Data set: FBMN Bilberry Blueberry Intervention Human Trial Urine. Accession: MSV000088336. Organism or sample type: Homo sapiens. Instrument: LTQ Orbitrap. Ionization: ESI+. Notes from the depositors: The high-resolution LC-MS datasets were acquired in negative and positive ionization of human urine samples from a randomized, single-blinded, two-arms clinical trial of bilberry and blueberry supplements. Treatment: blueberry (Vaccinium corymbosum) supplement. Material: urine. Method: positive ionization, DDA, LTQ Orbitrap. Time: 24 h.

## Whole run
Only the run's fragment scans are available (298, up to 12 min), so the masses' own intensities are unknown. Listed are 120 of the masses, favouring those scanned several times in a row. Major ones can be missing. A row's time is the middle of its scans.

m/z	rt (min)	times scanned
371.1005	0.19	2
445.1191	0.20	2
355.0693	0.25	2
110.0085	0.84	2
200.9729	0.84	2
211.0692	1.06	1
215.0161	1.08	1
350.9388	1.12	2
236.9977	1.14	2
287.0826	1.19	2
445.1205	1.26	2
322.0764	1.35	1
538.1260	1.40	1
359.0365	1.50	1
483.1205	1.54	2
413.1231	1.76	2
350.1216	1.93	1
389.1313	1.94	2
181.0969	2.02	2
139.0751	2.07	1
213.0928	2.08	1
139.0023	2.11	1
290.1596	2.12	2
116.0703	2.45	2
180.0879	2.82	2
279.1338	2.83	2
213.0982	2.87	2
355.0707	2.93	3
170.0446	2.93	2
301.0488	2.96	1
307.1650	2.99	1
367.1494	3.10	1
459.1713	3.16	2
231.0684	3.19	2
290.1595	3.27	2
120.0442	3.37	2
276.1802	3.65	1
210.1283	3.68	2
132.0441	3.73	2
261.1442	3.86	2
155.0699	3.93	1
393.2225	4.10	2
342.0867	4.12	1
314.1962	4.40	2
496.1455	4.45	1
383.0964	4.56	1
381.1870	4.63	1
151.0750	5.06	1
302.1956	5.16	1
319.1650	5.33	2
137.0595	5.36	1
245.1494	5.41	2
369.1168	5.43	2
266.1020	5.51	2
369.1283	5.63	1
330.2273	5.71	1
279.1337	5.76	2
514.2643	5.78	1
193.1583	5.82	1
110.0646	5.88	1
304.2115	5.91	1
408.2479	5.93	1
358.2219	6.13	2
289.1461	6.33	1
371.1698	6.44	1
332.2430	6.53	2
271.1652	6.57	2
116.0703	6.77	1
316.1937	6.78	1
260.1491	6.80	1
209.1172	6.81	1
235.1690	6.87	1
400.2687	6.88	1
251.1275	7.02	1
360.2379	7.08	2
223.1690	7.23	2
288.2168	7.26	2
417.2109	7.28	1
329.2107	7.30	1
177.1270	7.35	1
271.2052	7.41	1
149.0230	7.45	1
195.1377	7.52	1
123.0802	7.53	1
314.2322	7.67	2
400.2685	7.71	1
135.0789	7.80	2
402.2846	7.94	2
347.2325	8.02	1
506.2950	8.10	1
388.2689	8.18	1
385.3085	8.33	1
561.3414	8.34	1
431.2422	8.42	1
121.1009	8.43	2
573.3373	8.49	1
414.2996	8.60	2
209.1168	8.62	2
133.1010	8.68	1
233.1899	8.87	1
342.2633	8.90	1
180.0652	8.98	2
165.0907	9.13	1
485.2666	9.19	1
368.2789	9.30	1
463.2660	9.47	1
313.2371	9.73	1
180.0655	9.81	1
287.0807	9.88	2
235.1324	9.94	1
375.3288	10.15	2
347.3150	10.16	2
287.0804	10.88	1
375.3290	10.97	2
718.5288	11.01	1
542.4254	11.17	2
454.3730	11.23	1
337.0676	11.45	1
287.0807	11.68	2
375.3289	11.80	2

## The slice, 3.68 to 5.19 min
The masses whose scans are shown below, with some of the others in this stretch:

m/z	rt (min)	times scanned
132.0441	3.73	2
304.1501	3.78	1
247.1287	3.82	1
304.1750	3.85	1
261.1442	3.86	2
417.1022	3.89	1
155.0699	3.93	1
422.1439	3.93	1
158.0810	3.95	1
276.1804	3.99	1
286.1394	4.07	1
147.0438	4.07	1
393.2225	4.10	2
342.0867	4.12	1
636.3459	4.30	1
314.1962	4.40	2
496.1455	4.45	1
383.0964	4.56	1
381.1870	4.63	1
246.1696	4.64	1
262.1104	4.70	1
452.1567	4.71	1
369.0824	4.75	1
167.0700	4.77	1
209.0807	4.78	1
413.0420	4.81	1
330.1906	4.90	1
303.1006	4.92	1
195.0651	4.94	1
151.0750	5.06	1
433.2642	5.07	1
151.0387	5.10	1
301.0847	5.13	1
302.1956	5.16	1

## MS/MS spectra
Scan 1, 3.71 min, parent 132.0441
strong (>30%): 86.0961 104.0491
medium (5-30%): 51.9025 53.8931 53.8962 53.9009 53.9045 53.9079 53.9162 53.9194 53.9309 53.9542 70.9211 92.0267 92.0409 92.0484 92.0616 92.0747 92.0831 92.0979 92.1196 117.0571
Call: C8H6NO+; most likely C8H5NO as [M+H]+. No structure assigned. Some main peaks are unassigned, so the spectrum may be mixed.

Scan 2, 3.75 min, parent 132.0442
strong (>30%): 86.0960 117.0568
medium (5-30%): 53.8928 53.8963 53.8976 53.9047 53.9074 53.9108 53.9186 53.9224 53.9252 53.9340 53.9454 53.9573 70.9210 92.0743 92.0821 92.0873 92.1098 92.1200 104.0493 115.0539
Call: Ion formula probably C8H6NO+. This scan alone may not settle the call. Some main peaks are unassigned, so the spectrum may be mixed.

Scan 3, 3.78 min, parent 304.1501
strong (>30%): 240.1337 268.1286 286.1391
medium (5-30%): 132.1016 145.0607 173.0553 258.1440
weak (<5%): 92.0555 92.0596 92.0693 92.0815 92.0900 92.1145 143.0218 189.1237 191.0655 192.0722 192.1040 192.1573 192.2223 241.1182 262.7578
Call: C12H22N3O6+; most likely C12H21N3O6 as [M+H]+. No structure assigned. Confidence 0.97.
Assigned peaks: 132.1016 C6H14NO2+ (loss of C6H8N2O4) | 145.0607 C5H9N2O3+ (loss of C7H13NO3) | 173.0553 C6H9N2O4+ (loss of C6H13NO2) | 240.1337 C11H18N3O3+ (loss of CH2O2 + H2O) | 258.1440 C11H20N3O4+ (loss of CH2O2) | 268.1286 C12H18N3O4+ (loss of 2 H2O) | 286.1391 C12H20N3O5+ (loss of H2O)

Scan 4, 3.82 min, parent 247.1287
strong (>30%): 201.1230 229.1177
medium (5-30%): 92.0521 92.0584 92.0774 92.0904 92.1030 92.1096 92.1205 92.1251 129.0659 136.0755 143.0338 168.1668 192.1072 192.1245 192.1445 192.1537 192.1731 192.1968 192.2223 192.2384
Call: C10H19N2O5+; most likely C10H18N2O5 as [M+H]+. No structure assigned. Confidence 0.81. Likely class: Carboxylic acids and derivatives.
Assigned peaks: 129.0659 C5H9N2O2+ (loss of C5H10O3) | 136.0755 C8H10NO+ | 143.0338 C6H7O4+ (loss of C4H12N2O) | 201.1230 C9H17N2O3+ (loss of CH2O2) | 229.1177 C10H17N2O4+ (loss of H2O)
Ranked candidates for C10H18N2O5 [M+H]+: COC1C(=N)CC(O)(CO)CC1NCC(=O)O, p=0.07 | CC(=O)NCCCC(NC(C)C(=O)O)C(=O)O (in silico), p=0.03 | other, p=0.90

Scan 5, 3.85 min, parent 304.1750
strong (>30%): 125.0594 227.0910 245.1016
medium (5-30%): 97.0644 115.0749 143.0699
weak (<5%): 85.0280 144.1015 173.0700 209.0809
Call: Composition C14H26NO6+; not identified further. Confidence 1.00.
Assigned peaks: 97.0644 C6H9O+ | 115.0749 C6H11O2+ (loss of C8H15NO4) | 125.0594 C7H9O2+ (loss of C7H17NO4) | 143.0699 C7H11O3+ (loss of C7H15NO3) | 227.0910 C11H15O5+ | 245.1016 C11H17O6+ (loss of C3H9N)

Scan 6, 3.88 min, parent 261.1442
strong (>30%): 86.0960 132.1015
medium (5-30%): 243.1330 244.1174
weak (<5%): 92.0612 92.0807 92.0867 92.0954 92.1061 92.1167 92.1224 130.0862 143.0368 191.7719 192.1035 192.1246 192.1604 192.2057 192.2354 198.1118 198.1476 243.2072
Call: Tentatively 2-[[(4S)-4-amino-4-carboxybutanoyl]amino]hexanoic acid, CCCCC(NC(=O)CCC(N)C(=O)O)C(=O)O or a related isomer (C11H20N2O5, [M+H]+). Confidence 0.53. Likely class: Carboxylic acids and derivatives.
Assigned peaks: 86.0960 C5H12N+ (loss of C6H9NO5) | 132.1015 C6H14NO2+ (loss of C5H7NO3) | 198.1118 C10H16NO3+ (loss of CH5NO2) | 243.1330 C11H19N2O4+ (loss of H2O) | 244.1174 C11H18NO5+ (loss of NH3)

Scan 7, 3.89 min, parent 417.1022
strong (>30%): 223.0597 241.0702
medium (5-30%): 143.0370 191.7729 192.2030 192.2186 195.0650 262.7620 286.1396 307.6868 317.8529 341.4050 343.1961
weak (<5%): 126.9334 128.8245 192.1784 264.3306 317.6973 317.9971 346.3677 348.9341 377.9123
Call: Ion formula probably C17H21O12+. This scan alone may not settle the call. Confidence 0.84.
Assigned peaks: 195.0650 C10H11O4+ | 223.0597 C11H11O5+ (loss of C6H10O7) | 241.0702 C11H13O6+ (loss of C6H8O6)

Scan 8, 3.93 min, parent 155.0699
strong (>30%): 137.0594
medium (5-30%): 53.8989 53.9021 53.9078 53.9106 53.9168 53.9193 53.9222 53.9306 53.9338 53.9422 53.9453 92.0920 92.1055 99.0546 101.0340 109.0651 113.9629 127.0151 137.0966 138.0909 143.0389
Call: C8H11O3+; most likely C8H10O3 as [M+H]+. No structure assigned. Some main peaks are unassigned, so the spectrum may be mixed.

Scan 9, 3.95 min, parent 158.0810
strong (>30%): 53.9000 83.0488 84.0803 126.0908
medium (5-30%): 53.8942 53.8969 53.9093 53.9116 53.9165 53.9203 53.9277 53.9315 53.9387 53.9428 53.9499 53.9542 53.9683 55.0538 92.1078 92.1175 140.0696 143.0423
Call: Composition C7H12NO3+; not identified further.

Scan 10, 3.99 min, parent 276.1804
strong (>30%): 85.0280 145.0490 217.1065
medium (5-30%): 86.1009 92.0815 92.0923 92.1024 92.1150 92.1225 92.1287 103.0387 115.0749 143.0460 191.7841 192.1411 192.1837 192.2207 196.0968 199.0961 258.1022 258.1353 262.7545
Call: Tentatively the lipid CAR 6:0;O (C13H25NO5, [M+H]+). Confidence 0.57.
Assigned peaks: 85.0280 C4H5O2+ (loss of C9H21NO3) | 103.0387 C4H7O3+ (loss of C9H19NO2) | 115.0749 C6H11O2+ (loss of C7H15NO3) | 145.0490 C6H9O4+ (loss of C7H17NO) | 196.0968 C10H14NO3+ | 199.0961 C10H15O4+ | 217.1065 C10H17O5+ (loss of C3H9N)

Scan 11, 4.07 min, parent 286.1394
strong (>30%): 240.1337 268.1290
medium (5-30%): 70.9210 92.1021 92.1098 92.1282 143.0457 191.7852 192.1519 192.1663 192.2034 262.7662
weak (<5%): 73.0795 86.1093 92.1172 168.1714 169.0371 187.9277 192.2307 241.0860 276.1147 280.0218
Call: C12H20N3O5+; most likely C12H19N3O5 as [M+H]+. No structure assigned. Confidence 0.81.
Assigned peaks: 143.0457 C5H7N2O3+ (loss of C7H13NO2) | 240.1337 C11H18N3O3+ (loss of CH2O2) | 268.1290 C12H18N3O4+ (loss of H2O)
Ranked candidates for C12H19N3O5 [M+H]+: Cc1cc(N(CCO)CCO)nc(CC(O)C(=O)O)n1 (in silico), p=0.05 | CC(CC1(CN2CCOCC2)NC(=O)NC1=O)C(=O)O, p=0.05 | other, p=0.90

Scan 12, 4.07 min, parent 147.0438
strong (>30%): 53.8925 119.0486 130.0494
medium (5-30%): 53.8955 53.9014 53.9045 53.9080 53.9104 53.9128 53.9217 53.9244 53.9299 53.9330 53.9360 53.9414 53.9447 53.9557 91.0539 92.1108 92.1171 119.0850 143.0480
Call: Composition C9H7O2+; not identified further. Some main peaks are unassigned, so the spectrum may be mixed.

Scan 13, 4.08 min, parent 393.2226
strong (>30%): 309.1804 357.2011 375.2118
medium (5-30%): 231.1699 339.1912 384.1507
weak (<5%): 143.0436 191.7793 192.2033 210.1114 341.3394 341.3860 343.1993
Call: C17H33N2O8+; most likely C17H32N2O8 as [M+H]+. No structure assigned. Confidence 0.93.
Assigned peaks: 231.1699 C11H23N2O3+ (loss of C6H10O5) | 309.1804 C16H25N2O4+ | 339.1912 C17H27N2O5+ (loss of 3 H2O) | 357.2011 C17H29N2O6+ (loss of 2 H2O) | 375.2118 C17H31N2O7+ (loss of H2O)

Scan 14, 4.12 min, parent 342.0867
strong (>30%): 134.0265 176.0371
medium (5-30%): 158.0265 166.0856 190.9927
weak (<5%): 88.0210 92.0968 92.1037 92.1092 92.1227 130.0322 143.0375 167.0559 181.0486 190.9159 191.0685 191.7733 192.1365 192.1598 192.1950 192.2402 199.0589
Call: Not annotated.

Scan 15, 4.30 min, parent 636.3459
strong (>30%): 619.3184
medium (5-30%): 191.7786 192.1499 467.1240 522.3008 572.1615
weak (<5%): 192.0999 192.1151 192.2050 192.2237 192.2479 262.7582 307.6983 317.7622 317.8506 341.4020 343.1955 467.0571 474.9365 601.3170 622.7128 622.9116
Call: Precursor loses NH3 to 619.3184.

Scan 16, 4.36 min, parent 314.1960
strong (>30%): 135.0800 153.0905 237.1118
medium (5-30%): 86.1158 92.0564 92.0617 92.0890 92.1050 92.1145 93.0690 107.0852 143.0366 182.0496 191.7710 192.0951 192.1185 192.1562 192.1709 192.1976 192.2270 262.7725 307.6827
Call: Ion formula probably C16H28NO5+. Confidence 0.78.
Assigned peaks: 93.0690 C7H9+ | 107.0852 C8H11+ | 135.0800 C9H11O+ (loss of C7H17NO4) | 143.0366 C9H5NO+• | 153.0905 C9H13O2+ (loss of C7H15NO3) | 237.1118 C13H17O4+
Ranked candidates for C16H24O5 [M+NH4]+: CCCC(=O)CCC(=O)OC1(C)CCC2CC1(C)OC2=O, p=0.08 | CCCC(=O)CCC(=O)OC1(C)CC2CCC1(C)OC2=O, p=0.04 | other, p=0.88

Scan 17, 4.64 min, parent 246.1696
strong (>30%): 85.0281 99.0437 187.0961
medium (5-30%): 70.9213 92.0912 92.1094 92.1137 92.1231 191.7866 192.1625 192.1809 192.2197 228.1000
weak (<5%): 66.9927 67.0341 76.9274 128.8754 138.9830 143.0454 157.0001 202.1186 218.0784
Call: Composition C12H24NO4+; not identified further. Confidence 0.99.
Assigned peaks: 85.0281 C4H5O2+ (loss of C8H19NO2) | 99.0437 C5H7O2+ (loss of C7H17NO2) | 187.0961 C9H15O4+ (loss of C3H9N)

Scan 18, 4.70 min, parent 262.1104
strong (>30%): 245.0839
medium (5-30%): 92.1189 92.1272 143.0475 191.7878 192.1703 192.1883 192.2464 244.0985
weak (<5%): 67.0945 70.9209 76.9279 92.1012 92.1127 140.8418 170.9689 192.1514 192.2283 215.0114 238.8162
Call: [M+H]+ of C14H16ClN3, probably Clc1ccc(-c2cc(C3CCNCC3)[nH]n2)cc1. Confidence 0.72.
Assigned peaks: 245.0839 C14H14ClN2+ (loss of NH3)
Ranked candidates for C14H16ClN3 [M+H]+: Clc1ccc(-c2cc(C3CCNCC3)[nH]n2)cc1, p=0.72 | other, p=0.28

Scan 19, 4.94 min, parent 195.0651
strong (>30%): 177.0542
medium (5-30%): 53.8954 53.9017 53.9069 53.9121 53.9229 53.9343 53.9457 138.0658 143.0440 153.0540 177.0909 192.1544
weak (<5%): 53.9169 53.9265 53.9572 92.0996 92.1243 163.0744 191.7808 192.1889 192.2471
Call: Composition C10H11O4+; not identified further. Confidence 1.00.
Assigned peaks: 153.0540 C8H9O3+ (loss of C2H2O) | 177.0542 C10H9O3+ (loss of H2O)

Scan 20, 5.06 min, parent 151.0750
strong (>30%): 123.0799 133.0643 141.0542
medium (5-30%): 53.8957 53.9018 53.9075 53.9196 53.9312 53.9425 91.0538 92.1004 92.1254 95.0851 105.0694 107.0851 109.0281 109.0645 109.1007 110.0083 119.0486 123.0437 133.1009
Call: Composition C9H11O2+; not identified further. Confidence 0.98.
Assigned peaks: 91.0538 C7H7+ (loss of C2H4O2) | 95.0851 C7H11+ (loss of C2O2) | 105.0694 C8H9+ (loss of CH2O2) | 107.0851 C8H11+ (loss of CO2) | 109.0281 C6H5O2+ (loss of C3H6) | 109.0645 C7H9O+ (loss of C2H2O) | 119.0486 C8H7O+ (loss of CH4O) | 123.0437 C7H7O2+ (loss of C2H4) | 123.0799 C8H11O+ (loss of CO) | 133.0643 C9H9O+ (loss of H2O)

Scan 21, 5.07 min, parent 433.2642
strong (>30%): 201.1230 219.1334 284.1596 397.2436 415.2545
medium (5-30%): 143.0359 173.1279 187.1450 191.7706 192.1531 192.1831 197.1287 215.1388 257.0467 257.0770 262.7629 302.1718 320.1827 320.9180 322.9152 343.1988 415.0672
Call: C19H37N4O7+; most likely C19H36N4O7 as [M+H]+. No structure assigned. Confidence 0.91. Likely class: Polypeptides.
Assigned peaks: 143.0359 C9H5NO+• | 173.1279 C8H17N2O2+ | 197.1287 C10H17N2O2+ | 201.1230 C9H17N2O3+ | 215.1388 C10H19N2O3+ | 219.1334 C9H19N2O4+ | 284.1596 C13H22N3O4+ (loss of C6H15NO3) | 343.1988 C17H29NO6+• | 397.2436 C19H33N4O5+ (loss of 2 H2O) | 415.2545 C19H35N4O6+ (loss of H2O)

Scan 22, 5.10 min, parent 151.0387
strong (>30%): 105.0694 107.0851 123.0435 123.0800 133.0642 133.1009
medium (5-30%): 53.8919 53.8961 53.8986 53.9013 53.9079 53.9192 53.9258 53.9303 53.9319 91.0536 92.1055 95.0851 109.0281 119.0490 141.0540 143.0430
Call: Ion formula probably C8H7O3+. Some main peaks are unassigned, so the spectrum may be mixed.

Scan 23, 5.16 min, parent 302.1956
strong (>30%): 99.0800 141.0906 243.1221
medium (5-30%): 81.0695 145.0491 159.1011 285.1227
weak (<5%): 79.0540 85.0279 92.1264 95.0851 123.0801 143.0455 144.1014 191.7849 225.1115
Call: Composition C15H28NO5+; not identified further. Confidence 1.00.
Assigned peaks: 81.0695 C6H9+ | 99.0800 C6H11O+ | 141.0906 C8H13O2+ (loss of C7H15NO3) | 144.1014 C7H14NO2+ (loss of C8H14O3) | 145.0491 C6H9O4+ (loss of C9H19NO) | 159.1011 C8H15O3+ (loss of C7H13NO2) | 243.1221 C12H19O5+ (loss of C3H9N)

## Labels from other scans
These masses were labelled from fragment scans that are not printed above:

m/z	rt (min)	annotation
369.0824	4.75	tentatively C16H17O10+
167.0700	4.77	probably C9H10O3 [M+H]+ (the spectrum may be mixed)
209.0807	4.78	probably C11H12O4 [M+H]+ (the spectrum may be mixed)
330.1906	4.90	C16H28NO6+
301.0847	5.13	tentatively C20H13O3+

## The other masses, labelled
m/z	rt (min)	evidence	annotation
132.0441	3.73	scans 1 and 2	probably C8H5NO [M+H]+ (the spectrum may be mixed)
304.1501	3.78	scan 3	probably C12H21N3O6 [M+H]+
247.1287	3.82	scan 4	probably C10H18N2O5 [M+H]+
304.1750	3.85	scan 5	C14H26NO6+
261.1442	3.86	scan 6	tentatively 2-[[(4S)-4-amino-4-carboxybutanoyl]amino]hexanoic acid or an isomer, C11H20N2O5 [M+H]+
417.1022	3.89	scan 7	tentatively C17H21O12+
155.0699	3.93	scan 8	probably C8H10O3 [M+H]+ (the spectrum may be mixed)
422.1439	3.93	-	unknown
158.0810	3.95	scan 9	probably C7H12NO3+
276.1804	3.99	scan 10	tentatively CAR 6:0;O, C13H25NO5 [M+H]+
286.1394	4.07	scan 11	probably C12H19N3O5 [M+H]+
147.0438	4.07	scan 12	probably C9H7O2+ (the spectrum may be mixed)
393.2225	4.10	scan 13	probably C17H32N2O8 [M+H]+
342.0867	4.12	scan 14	unknown
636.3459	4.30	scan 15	unknown
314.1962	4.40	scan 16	tentatively C16H28NO5+
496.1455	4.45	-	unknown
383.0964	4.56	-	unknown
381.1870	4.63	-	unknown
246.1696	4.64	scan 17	C12H24NO4+
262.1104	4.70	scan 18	likely Clc1ccc(-c2cc(C3CCNCC3)[nH]n2)cc1, C14H16ClN3 [M+H]+
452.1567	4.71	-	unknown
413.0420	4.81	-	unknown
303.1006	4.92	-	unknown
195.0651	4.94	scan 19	C10H11O4+
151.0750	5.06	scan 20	C9H11O2+
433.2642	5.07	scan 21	probably C19H36N4O7 [M+H]+
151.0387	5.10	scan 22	tentatively C8H7O3+ (the spectrum may be mixed)
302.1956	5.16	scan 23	C15H28NO5+